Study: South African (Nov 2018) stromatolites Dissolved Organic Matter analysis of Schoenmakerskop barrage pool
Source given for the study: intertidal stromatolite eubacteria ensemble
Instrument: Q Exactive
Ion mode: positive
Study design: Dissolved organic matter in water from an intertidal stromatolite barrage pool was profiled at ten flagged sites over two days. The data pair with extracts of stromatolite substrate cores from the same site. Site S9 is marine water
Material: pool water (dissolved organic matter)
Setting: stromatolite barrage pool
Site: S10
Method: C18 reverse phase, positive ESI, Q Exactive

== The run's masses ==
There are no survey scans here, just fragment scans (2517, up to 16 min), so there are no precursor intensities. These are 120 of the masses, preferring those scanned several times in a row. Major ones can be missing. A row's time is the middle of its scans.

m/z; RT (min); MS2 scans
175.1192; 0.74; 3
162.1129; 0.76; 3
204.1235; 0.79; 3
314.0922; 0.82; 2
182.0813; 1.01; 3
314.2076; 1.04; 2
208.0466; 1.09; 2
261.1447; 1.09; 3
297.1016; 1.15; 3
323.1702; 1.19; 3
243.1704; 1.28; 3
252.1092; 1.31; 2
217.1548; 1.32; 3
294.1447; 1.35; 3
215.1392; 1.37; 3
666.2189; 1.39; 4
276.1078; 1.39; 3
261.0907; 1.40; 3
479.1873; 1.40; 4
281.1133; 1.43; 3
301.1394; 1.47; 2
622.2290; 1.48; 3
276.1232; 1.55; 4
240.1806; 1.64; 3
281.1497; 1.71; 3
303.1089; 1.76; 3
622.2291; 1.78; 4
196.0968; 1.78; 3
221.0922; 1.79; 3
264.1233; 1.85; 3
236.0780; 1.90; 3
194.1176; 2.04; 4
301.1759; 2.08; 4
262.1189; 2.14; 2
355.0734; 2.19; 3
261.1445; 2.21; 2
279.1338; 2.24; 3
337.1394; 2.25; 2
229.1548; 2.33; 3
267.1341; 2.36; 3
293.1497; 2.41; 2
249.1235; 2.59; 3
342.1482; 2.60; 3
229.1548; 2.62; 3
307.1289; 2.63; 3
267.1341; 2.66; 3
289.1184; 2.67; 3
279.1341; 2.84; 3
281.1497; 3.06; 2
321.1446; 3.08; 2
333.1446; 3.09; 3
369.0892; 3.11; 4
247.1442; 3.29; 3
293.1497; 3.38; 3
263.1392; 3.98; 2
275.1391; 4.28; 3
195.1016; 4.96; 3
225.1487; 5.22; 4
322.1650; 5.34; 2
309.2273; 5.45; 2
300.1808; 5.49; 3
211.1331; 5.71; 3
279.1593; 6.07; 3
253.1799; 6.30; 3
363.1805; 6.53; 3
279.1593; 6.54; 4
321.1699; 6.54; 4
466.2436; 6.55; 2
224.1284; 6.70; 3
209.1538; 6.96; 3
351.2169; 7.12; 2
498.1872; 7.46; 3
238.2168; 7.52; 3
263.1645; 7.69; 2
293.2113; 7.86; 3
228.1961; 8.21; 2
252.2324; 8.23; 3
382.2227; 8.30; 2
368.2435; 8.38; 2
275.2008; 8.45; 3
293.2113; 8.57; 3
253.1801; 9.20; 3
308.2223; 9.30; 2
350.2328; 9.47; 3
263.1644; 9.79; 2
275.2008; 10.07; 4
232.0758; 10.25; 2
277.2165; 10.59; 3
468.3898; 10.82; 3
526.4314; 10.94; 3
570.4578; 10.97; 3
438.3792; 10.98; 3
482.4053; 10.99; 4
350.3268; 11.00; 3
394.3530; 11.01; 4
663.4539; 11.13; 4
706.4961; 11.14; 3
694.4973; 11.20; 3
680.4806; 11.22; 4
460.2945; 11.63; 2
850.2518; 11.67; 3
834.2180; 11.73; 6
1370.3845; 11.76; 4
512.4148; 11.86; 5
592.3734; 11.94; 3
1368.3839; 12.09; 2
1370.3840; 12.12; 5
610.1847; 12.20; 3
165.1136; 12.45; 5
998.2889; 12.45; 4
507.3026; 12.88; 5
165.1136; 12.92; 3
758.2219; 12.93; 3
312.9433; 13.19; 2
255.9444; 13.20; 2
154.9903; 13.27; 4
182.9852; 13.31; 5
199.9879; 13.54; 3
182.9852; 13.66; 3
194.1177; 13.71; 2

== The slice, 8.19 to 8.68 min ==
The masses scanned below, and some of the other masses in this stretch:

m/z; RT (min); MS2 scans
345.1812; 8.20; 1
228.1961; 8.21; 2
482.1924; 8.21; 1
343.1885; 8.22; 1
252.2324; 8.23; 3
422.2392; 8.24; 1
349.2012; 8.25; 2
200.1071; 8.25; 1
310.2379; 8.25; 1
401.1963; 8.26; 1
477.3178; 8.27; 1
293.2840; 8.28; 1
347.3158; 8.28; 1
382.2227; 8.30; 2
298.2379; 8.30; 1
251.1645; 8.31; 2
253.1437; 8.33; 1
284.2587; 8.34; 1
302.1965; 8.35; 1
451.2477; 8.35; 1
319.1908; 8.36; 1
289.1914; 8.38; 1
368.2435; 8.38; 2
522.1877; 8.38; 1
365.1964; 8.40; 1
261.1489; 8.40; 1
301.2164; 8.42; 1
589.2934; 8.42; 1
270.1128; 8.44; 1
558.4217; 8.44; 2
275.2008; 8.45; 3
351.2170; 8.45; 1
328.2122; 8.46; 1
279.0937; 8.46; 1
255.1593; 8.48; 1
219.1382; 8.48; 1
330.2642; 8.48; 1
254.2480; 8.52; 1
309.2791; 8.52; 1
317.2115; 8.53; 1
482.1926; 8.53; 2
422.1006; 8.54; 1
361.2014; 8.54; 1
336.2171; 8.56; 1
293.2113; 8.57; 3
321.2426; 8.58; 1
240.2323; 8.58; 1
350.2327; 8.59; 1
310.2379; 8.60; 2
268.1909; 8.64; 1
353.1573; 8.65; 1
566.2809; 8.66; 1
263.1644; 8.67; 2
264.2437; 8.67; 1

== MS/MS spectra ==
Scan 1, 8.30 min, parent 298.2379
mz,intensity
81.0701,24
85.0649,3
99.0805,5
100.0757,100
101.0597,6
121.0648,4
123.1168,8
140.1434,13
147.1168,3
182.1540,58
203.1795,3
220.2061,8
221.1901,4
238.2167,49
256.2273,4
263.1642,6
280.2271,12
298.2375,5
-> Ion formula C17H32NO3+; adduct and structure open. (p = 1.00).
Annotated peaks: 81.0701 C6H9+ | 99.0805 C6H11O+ | 100.0757 C5H10NO+ | 101.0597 C5H9O2+ | 121.0648 C8H9O+ | 123.1168 C9H15+ | 140.1434 C9H18N+ | 182.1540 C11H20NO+ | 220.2061 C15H26N+ (loss of C2H6O3) | 238.2167 C15H28NO+ (loss of C2H4O2) | 280.2271 C17H30NO2+ (loss of H2O) | 298.2375 C17H32NO3+ (precursor)

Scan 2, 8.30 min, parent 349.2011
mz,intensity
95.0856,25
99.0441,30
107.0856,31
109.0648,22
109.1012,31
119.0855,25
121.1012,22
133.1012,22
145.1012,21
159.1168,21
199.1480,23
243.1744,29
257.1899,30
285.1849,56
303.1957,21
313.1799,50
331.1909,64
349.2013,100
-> Likely formula C20H28O5 ([M+H]+, ion C20H29O5+). (p = 0.86).
Annotated peaks: 95.0856 C7H11+ | 99.0441 C5H7O2+ | 107.0856 C8H11+ | 109.0648 C7H9O+ | 109.1012 C8H13+ | 119.0855 C9H11+ | 133.1012 C10H13+ | 145.1012 C11H13+ | 159.1168 C12H15+ | 199.1480 C15H19+ | 243.1744 C17H23O+ | 257.1899 C18H25O+ (loss of C2H4O4) | 285.1849 C19H25O2+ (loss of CH2O2 + H2O) | 303.1957 C19H27O3+ (loss of CH2O2) | 313.1799 C20H25O3+ (loss of 2 H2O) | 331.1909 C20H27O4+ (loss of H2O) | 349.2013 C20H29O5+ (precursor)

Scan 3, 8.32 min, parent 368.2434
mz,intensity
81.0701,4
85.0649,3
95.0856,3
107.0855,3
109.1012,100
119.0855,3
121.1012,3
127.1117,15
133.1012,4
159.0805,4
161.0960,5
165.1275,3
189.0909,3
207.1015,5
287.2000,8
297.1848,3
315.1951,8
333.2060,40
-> Ion formula C20H34NO5+; adduct and structure open. (p = 1.00).
Annotated peaks: 109.1012 C8H13+ | 127.1117 C8H15O+ | 133.1012 C10H13+ | 161.0960 C11H13O+ | 207.1015 C12H15O3+ | 287.2000 C19H27O2+ | 315.1951 C20H27O3+ (loss of 2 H2O + NH3) | 333.2060 C20H29O4+ (loss of H2O + NH3)

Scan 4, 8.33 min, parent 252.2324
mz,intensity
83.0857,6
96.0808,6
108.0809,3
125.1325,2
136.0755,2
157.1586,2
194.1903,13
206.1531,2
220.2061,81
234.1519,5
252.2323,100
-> Ion formula C16H30NO+; adduct and structure open. (p = 0.99).
Annotated peaks: 83.0857 C6H11+ | 96.0808 C6H10N+ | 194.1903 C13H24N+ (loss of C3H6O) | 220.2061 C15H26N+ (loss of CH4O) | 252.2323 C16H30NO+ (precursor)

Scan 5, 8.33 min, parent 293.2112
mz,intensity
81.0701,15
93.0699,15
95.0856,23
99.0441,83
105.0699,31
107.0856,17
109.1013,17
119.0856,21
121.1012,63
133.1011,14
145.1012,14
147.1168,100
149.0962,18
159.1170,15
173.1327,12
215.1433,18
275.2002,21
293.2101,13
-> Ion formula C18H29O3+; adduct and structure open. (p = 1.00).
Annotated peaks: 81.0701 C6H9+ | 93.0699 C7H9+ | 95.0856 C7H11+ | 99.0441 C5H7O2+ | 105.0699 C8H9+ | 107.0856 C8H11+ | 109.1013 C8H13+ | 119.0856 C9H11+ | 133.1011 C10H13+ | 145.1012 C11H13+ | 147.1168 C11H15+ | 149.0962 C10H13O+ | 159.1170 C12H15+ | 173.1327 C13H17+ | 215.1433 C15H19O+ | 275.2002 C18H27O2+ (loss of H2O) | 293.2101 C18H29O3+ (precursor)

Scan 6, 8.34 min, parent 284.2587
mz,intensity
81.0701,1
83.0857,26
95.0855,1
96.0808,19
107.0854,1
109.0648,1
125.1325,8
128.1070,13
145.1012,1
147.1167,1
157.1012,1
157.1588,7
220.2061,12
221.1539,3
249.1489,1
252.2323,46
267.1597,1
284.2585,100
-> Likely formula C17H33NO2 ([M+H]+, ion C17H34NO2+). (p = 0.82).
Annotated peaks: 83.0857 C6H11+ | 96.0808 C6H10N+ | 125.1325 C9H17+ | 128.1070 C7H14NO+ | 157.1588 C10H21O+ | 220.2061 C15H26N+ | 252.2323 C16H30NO+ (loss of CH4O) | 284.2585 C17H34NO2+ (precursor)

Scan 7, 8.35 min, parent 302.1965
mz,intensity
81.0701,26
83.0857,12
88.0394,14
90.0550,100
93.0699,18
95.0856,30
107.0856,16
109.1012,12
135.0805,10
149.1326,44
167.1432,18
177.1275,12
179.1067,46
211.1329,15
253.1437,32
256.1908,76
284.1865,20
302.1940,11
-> Likely formula C15H27NO5 ([M+H]+, ion C15H28NO5+). (p = 0.97).
Annotated peaks: 81.0701 C6H9+ | 83.0857 C6H11+ | 88.0394 C3H6NO2+ | 90.0550 C3H8NO2+ | 93.0699 C7H9+ | 95.0856 C7H11+ | 107.0856 C8H11+ | 109.1012 C8H13+ | 135.0805 C9H11O+ | 149.1326 C11H17+ | 167.1432 C11H19O+ | 177.1275 C12H17O+ | 211.1329 C12H19O3+ (loss of C3H9NO2) | 253.1437 C14H21O4+ | 256.1908 C14H26NO3+ (loss of CH2O2) | 284.1865 C15H26NO4+ (loss of H2O) | 302.1940 C15H28NO5+ (precursor)

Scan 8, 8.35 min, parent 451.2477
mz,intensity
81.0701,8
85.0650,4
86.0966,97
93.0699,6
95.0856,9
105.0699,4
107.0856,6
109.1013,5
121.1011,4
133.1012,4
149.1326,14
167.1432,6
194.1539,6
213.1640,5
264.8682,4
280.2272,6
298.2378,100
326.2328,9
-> Low-mass fragments fit 167.1432 C11H19O+, 149.1326 C11H17+, 109.1013 C8H13+, 107.0856 C8H11+, 95.0856 C7H11+, 93.0699 C7H9+, 86.0966 C5H12N+, 81.0701 C6H9+. Possible markers: 86.0966 (leucine or isoleucine immonium). Tentative formulas, best first: C20H39N2O7S+ 0.11. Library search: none.

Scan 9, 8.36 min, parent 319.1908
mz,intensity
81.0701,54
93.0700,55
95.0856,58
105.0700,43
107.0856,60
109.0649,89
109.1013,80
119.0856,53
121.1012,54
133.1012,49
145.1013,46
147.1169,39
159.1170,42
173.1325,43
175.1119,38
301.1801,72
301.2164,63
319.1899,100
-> Ion formula C19H27O4+; adduct and structure open. (p = 0.99).
Annotated peaks: 81.0701 C6H9+ | 93.0700 C7H9+ | 95.0856 C7H11+ | 105.0700 C8H9+ | 107.0856 C8H11+ | 109.0649 C7H9O+ | 109.1013 C8H13+ | 119.0856 C9H11+ | 133.1012 C10H13+ | 145.1013 C11H13+ | 147.1169 C11H15+ | 159.1170 C12H15+ | 173.1325 C13H17+ | 175.1119 C12H15O+ | 301.1801 C19H25O3+ (loss of H2O) | 319.1899 C19H27O4+ (precursor)

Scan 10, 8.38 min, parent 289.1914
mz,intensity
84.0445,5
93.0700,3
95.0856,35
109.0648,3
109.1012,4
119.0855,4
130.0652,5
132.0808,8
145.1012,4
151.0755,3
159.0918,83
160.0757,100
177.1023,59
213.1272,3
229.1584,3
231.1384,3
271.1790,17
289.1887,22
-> Level 3: related to the [M+H]+ ion of Trp-C7:0, CCCCCCC(=O)NC(Cc1c[nH]c2ccccc12)C(=O)O, with -CO (-27.9949 Da). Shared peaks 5, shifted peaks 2. Ion C17H25N2O2+, neutral C17H24N2O2. The link is tentative.
Annotated peaks: 95.0856 C7H11+ | 130.0652 C9H8N+ | 132.0808 C9H10N+ | 159.0918 C10H11N2+ | 160.0757 C10H10NO+ | 177.1023 C10H13N2O+ | 289.1887 C17H25N2O2+ (precursor)

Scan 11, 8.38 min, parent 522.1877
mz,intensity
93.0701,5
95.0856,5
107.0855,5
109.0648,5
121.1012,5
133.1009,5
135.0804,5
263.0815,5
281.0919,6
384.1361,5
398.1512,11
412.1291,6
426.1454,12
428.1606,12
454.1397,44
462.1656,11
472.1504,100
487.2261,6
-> Likely formula C27H27N3O8 ([M+H]+, ion C27H28N3O8+). (p = 0.86).
Annotated peaks: 93.0701 C7H9+ | 95.0856 C7H11+ | 107.0855 C8H11+ | 109.0648 C7H9O+ | 133.1009 C10H13+ | 135.0804 C9H11O+ | 263.0815 C16H11N2O2+ | 281.0919 C16H13N2O3+ | 398.1512 C26H22O4+• | 412.1291 C24H18N3O4+ | 426.1454 C25H20N3O4+ | 428.1606 C25H22N3O4+ (loss of C2H6O4) | 454.1397 C26H20N3O5+ | 462.1656 C25H24N3O6+ (loss of C2H4O2) | 472.1504 C26H22N3O6+

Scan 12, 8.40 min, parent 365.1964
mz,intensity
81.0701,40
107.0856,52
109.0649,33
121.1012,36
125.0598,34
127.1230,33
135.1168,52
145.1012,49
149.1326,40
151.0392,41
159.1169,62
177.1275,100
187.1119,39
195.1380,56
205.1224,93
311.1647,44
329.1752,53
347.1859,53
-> Ion formula C20H29O6+; adduct and structure open. (p = 1.00).
Annotated peaks: 81.0701 C6H9+ | 107.0856 C8H11+ | 109.0649 C7H9O+ | 125.0598 C7H9O2+ | 135.1168 C10H15+ | 145.1012 C11H13+ | 149.1326 C11H17+ | 151.0392 C8H7O3+ | 159.1169 C12H15+ | 177.1275 C12H17O+ | 187.1119 C13H15O+ | 195.1380 C12H19O2+ | 205.1224 C13H17O2+ | 311.1647 C20H23O3+ (loss of 3 H2O) | 329.1752 C20H25O4+ (loss of 2 H2O) | 347.1859 C20H27O5+ (loss of H2O)

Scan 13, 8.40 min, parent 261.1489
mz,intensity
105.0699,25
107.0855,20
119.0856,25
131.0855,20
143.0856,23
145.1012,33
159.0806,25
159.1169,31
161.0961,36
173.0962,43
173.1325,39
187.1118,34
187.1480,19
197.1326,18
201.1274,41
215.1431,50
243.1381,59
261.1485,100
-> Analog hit: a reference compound | C=C1C(=O)OC2C1CCC(C)C(CCC(=O)O)C2(C)O | [M+H-2H2O]+ | delta +14.0157 | +CH2. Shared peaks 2, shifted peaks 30. That gives C16H21O3+. Reads as one more CH2 (methylated form or homolog). The scaffold is a hypothesis.
Annotated peaks: 105.0699 C8H9+ | 107.0855 C8H11+ | 119.0856 C9H11+ | 131.0855 C10H11+ | 143.0856 C11H11+ | 145.1012 C11H13+ | 159.0806 C11H11O+ | 159.1169 C12H15+ | 161.0961 C11H13O+ | 173.0962 C12H13O+ (loss of C4H8O2) | 173.1325 C13H17+ (loss of C3H4O3) | 187.1118 C13H15O+ (loss of C3H6O2) | 187.1480 C14H19+ (loss of C2H2O3) | 197.1326 C15H17+ (loss of CH2O2 + H2O) | 201.1274 C14H17O+ (loss of C2H4O2) | 215.1431 C15H19O+ (loss of CH2O2) | 243.1381 C16H19O2+ (loss of H2O) | 261.1485 C16H21O3+ (precursor)

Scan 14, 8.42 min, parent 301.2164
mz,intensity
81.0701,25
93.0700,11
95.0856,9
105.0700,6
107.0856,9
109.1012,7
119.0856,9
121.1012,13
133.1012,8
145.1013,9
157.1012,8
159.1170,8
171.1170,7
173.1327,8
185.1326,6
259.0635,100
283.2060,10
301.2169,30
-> Ion formula C20H29O2+; adduct and structure open.

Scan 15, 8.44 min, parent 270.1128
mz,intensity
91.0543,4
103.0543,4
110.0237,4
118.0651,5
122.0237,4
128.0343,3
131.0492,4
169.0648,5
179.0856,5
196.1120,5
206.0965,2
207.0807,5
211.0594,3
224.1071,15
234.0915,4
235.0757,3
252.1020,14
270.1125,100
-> Likely formula C16H15NO3 ([M+H]+, ion C16H16NO3+). (p = 0.95).
Annotated peaks: 91.0543 C7H7+ | 103.0543 C8H7+ | 110.0237 C5H4NO2+ | 118.0651 C8H8N+ | 122.0237 C6H4NO2+ | 128.0343 C5H6NO3+ | 131.0492 C9H7O+ | 169.0648 C12H9O+ | 179.0856 C14H11+ (loss of C2H5NO3) | 196.1120 C14H14N+ (loss of C2H2O3) | 206.0965 C15H12N+ (loss of CH2O2 + H2O) | 207.0807 C15H11O+ (loss of CH5NO2) | 224.1071 C15H14NO+ (loss of CH2O2) | 234.0915 C16H12NO+ (loss of 2 H2O) | 235.0757 C16H11O2+ (loss of H2O + NH3) | 252.1020 C16H14NO2+ (loss of H2O) | 270.1125 C16H16NO3+ (precursor)

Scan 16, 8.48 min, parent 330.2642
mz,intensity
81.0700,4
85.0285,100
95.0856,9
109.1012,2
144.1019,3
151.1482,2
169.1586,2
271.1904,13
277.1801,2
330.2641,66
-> [M+H]+ of CAR 11:0, C18H35NO4 (rule-based lipid annotation).
Annotated peaks: 85.0285 C4H5O2+ | 95.0856 C7H11+ | 271.1904 C15H27O4+ (loss of C3H9N) | 330.2641 C18H36NO4+ (precursor)

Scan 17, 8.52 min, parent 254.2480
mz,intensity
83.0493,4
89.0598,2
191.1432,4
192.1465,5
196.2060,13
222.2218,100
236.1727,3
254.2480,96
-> Ion formula C16H32NO+; adduct and structure open. (p = 0.97).
Annotated peaks: 83.0493 C5H7O+ | 196.2060 C13H26N+ (loss of C3H6O) | 222.2218 C15H28N+ (loss of CH4O) | 254.2480 C16H32NO+ (precursor)

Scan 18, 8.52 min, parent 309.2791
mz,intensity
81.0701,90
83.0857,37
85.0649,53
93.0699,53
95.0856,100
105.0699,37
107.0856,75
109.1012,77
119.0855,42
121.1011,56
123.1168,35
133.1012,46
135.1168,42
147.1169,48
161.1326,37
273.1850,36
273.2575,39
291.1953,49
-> Likely formula C20H36O2 ([M+H]+, ion C20H37O2+). (p = 0.87).
Annotated peaks: 81.0701 C6H9+ | 83.0857 C6H11+ | 85.0649 C5H9O+ | 93.0699 C7H9+ | 95.0856 C7H11+ | 105.0699 C8H9+ | 107.0856 C8H11+ | 109.1012 C8H13+ | 119.0855 C9H11+ | 123.1168 C9H15+ | 133.1012 C10H13+ | 135.1168 C10H15+ | 147.1169 C11H15+ | 161.1326 C12H17+ | 273.2575 C20H33+ (loss of 2 H2O)

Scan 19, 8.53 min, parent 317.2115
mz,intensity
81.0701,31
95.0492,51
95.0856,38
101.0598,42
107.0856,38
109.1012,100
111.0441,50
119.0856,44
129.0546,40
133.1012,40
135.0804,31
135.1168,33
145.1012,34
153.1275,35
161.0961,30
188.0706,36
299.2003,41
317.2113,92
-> Ion formula C20H29O3+; adduct and structure open. (p = 1.00).
Annotated peaks: 81.0701 C6H9+ | 95.0492 C6H7O+ | 95.0856 C7H11+ | 101.0598 C5H9O2+ | 107.0856 C8H11+ | 109.1012 C8H13+ | 111.0441 C6H7O2+ | 119.0856 C9H11+ | 129.0546 C6H9O3+ | 133.1012 C10H13+ | 135.0804 C9H11O+ | 135.1168 C10H15+ | 145.1012 C11H13+ | 153.1275 C10H17O+ | 161.0961 C11H13O+ | 299.2003 C20H27O2+ (loss of H2O) | 317.2113 C20H29O3+ (precursor)

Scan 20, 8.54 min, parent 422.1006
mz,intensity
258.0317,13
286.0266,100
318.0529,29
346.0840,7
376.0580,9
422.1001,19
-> Level 2: O-Des[2-aminoethyl]-O-carboxymethyl dehydroamlodipine | C20H20ClNO7 | [M+H]+ | CCOC(=O)c1c(COCC(=O)O)nc(C)c(C(=O)OC)c1-c1ccccc1Cl.
Annotated peaks: 286.0266 C15H9ClNO3+ | 318.0529 C16H13ClNO4+ | 346.0840 C18H17ClNO4+ (loss of C2H4O3) | 376.0580 C18H15ClNO6+ (loss of C2H6O) | 422.1001 C20H21ClNO7+ (precursor)

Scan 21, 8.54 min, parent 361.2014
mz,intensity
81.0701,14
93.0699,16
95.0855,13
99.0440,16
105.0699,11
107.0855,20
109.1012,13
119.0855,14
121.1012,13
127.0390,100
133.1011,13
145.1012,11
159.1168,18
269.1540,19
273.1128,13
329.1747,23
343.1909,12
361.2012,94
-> Ion formula C21H29O5+; adduct and structure open. (p = 1.00).
Annotated peaks: 81.0701 C6H9+ | 93.0699 C7H9+ | 95.0855 C7H11+ | 99.0440 C5H7O2+ | 105.0699 C8H9+ | 107.0855 C8H11+ | 109.1012 C8H13+ | 119.0855 C9H11+ | 127.0390 C6H7O3+ | 133.1011 C10H13+ | 145.1012 C11H13+ | 159.1168 C12H15+ | 269.1540 C18H21O2+ (loss of C3H8O3) | 273.1128 C16H17O4+ (loss of C5H12O) | 329.1747 C20H25O4+ (loss of CH4O) | 343.1909 C21H27O4+ (loss of H2O) | 361.2012 C21H29O5+ (precursor)

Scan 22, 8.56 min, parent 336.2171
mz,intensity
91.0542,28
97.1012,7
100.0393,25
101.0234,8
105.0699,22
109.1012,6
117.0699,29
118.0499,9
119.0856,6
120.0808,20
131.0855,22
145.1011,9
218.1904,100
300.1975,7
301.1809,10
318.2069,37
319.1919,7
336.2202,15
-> Ion formula C19H30NO4+; adduct and structure open. (p = 1.00).
Annotated peaks: 91.0542 C7H7+ | 97.1012 C7H13+ | 100.0393 C4H6NO2+ | 101.0234 C4H5O3+ | 105.0699 C8H9+ | 109.1012 C8H13+ | 117.0699 C9H9+ | 118.0499 C4H8NO3+ | 119.0856 C9H11+ | 120.0808 C8H10N+ | 131.0855 C10H11+ | 145.1011 C11H13+ | 218.1904 C15H24N+ | 318.2069 C19H28NO3+ (loss of H2O) | 336.2202 C19H30NO4+ (precursor)

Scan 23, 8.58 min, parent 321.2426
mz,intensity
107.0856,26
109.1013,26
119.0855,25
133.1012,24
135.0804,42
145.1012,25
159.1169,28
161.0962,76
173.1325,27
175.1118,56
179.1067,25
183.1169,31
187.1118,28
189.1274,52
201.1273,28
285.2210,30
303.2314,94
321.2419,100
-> Likely formula C20H32O3 ([M+H]+, ion C20H33O3+). (p = 0.77).
Annotated peaks: 107.0856 C8H11+ | 109.1013 C8H13+ | 119.0855 C9H11+ | 133.1012 C10H13+ | 135.0804 C9H11O+ | 145.1012 C11H13+ | 159.1169 C12H15+ | 161.0962 C11H13O+ | 173.1325 C13H17+ | 175.1118 C12H15O+ | 179.1067 C11H15O2+ | 189.1274 C13H17O+ | 285.2210 C20H29O+ (loss of 2 H2O) | 303.2314 C20H31O2+ (loss of H2O) | 321.2419 C20H33O3+ (precursor)

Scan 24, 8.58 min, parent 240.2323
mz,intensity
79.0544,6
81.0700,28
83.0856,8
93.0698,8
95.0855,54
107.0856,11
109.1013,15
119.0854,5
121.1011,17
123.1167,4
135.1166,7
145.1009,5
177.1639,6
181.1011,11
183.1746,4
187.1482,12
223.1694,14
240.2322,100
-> Ion formula C15H30NO+; adduct and structure open. (p = 0.99).
Annotated peaks: 79.0544 C6H7+ | 81.0700 C6H9+ | 83.0856 C6H11+ | 93.0698 C7H9+ | 95.0855 C7H11+ | 107.0856 C8H11+ | 109.1013 C8H13+ | 119.0854 C9H11+ | 123.1167 C9H15+ | 177.1639 C13H21+ | 183.1746 C12H23O+ (loss of C3H7N) | 240.2322 C15H30NO+ (precursor)

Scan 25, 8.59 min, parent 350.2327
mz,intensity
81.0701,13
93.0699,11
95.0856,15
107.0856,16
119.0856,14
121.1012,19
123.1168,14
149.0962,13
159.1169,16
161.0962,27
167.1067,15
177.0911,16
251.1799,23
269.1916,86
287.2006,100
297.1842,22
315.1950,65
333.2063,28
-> Likely formula C20H28O4 ([M+NH4]+, ion C20H32NO4+). (p = 0.98).
Annotated peaks: 81.0701 C6H9+ | 93.0699 C7H9+ | 95.0856 C7H11+ | 107.0856 C8H11+ | 119.0856 C9H11+ | 123.1168 C9H15+ | 149.0962 C10H13O+ | 159.1169 C12H15+ | 161.0962 C11H13O+ | 167.1067 C10H15O2+ | 177.0911 C11H13O2+ | 251.1799 C19H23+ | 287.2006 C19H27O2+ (loss of CH5NO2) | 297.1842 C20H25O2+ (loss of 2 H2O + NH3) | 315.1950 C20H27O3+ (loss of H2O + NH3) | 333.2063 C20H29O4+ (loss of NH3)

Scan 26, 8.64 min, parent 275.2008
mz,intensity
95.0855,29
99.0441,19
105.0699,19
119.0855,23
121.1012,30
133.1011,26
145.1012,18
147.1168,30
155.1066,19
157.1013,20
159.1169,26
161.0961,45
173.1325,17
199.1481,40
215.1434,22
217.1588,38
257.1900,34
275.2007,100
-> Ion formula C18H27O2+; adduct and structure open. (p = 1.00).
Annotated peaks: 95.0855 C7H11+ | 99.0441 C5H7O2+ | 105.0699 C8H9+ | 119.0855 C9H11+ | 133.1011 C10H13+ | 145.1012 C11H13+ | 147.1168 C11H15+ | 155.1066 C9H15O2+ | 157.1013 C12H13+ | 159.1169 C12H15+ | 161.0961 C11H13O+ | 173.1325 C13H17+ | 199.1481 C15H19+ (loss of C3H8O2) | 215.1434 C15H19O+ (loss of C3H8O) | 217.1588 C15H21O+ (loss of C3H6O) | 257.1900 C18H25O+ (loss of H2O) | 275.2007 C18H27O2+ (precursor)

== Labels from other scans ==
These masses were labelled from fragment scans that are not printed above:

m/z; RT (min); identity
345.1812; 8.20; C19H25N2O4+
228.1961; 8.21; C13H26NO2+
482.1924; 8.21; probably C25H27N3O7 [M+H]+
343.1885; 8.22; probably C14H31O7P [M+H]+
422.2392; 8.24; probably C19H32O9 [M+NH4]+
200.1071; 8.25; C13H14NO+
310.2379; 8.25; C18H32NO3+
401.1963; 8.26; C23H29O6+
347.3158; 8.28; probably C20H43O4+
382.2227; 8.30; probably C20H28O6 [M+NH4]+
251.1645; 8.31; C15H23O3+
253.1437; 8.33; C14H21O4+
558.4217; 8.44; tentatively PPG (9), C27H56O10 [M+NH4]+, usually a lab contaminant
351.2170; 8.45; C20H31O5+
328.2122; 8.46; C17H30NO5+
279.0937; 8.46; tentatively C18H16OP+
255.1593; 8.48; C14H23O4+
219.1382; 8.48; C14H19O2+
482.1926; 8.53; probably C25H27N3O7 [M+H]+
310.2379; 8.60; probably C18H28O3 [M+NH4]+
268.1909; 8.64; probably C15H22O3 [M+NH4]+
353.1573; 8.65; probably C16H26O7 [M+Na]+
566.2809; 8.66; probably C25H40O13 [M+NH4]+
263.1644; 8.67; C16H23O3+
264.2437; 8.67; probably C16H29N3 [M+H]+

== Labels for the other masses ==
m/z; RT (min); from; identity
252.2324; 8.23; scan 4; C16H30NO+
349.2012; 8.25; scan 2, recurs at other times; probably C20H28O5 [M+H]+ (perhaps background, or a peak's tail)
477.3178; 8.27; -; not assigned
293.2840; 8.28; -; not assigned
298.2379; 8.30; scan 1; C17H32NO3+
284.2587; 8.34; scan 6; probably C17H33NO2 [M+H]+
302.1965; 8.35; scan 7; probably C15H27NO5 [M+H]+
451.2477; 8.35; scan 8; not assigned
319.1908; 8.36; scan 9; C19H27O4+
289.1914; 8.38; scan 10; probably C17H24N2O2 [M+H]+
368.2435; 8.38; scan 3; C20H34NO5+
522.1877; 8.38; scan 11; probably C27H27N3O8 [M+H]+
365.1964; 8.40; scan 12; C20H29O6+
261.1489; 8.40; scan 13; C16H21O3+
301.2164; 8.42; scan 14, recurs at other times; probably C20H29O2+ (perhaps background, or a peak's tail)
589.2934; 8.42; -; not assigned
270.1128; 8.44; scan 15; probably C16H15NO3 [M+H]+
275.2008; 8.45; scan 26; C18H27O2+
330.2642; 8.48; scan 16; CAR 11:0, C18H35NO4 [M+H]+
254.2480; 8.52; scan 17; C16H32NO+
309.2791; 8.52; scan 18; probably C20H36O2 [M+H]+
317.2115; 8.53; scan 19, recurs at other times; C20H29O3+ (perhaps background, or a peak's tail)
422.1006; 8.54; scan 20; putatively O-Des[2-aminoethyl]-O-carboxymethyl dehydroamlodipine, C20H20ClNO7 [M+H]+
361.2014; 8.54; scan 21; C21H29O5+
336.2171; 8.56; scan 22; C19H30NO4+
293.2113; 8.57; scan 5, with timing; probably [M+H]+ of the molecule that gives 310.2379 (C18H28O3)
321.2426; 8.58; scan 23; probably C20H32O3 [M+H]+
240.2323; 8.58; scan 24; C15H30NO+
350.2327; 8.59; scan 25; probably C20H28O4 [M+NH4]+

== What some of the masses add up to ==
- At 8.60 min, 2 masses probably come from one molecule, C18H28O3: 310.2379 [M+NH4]+ and 293.2113 [M+H]+.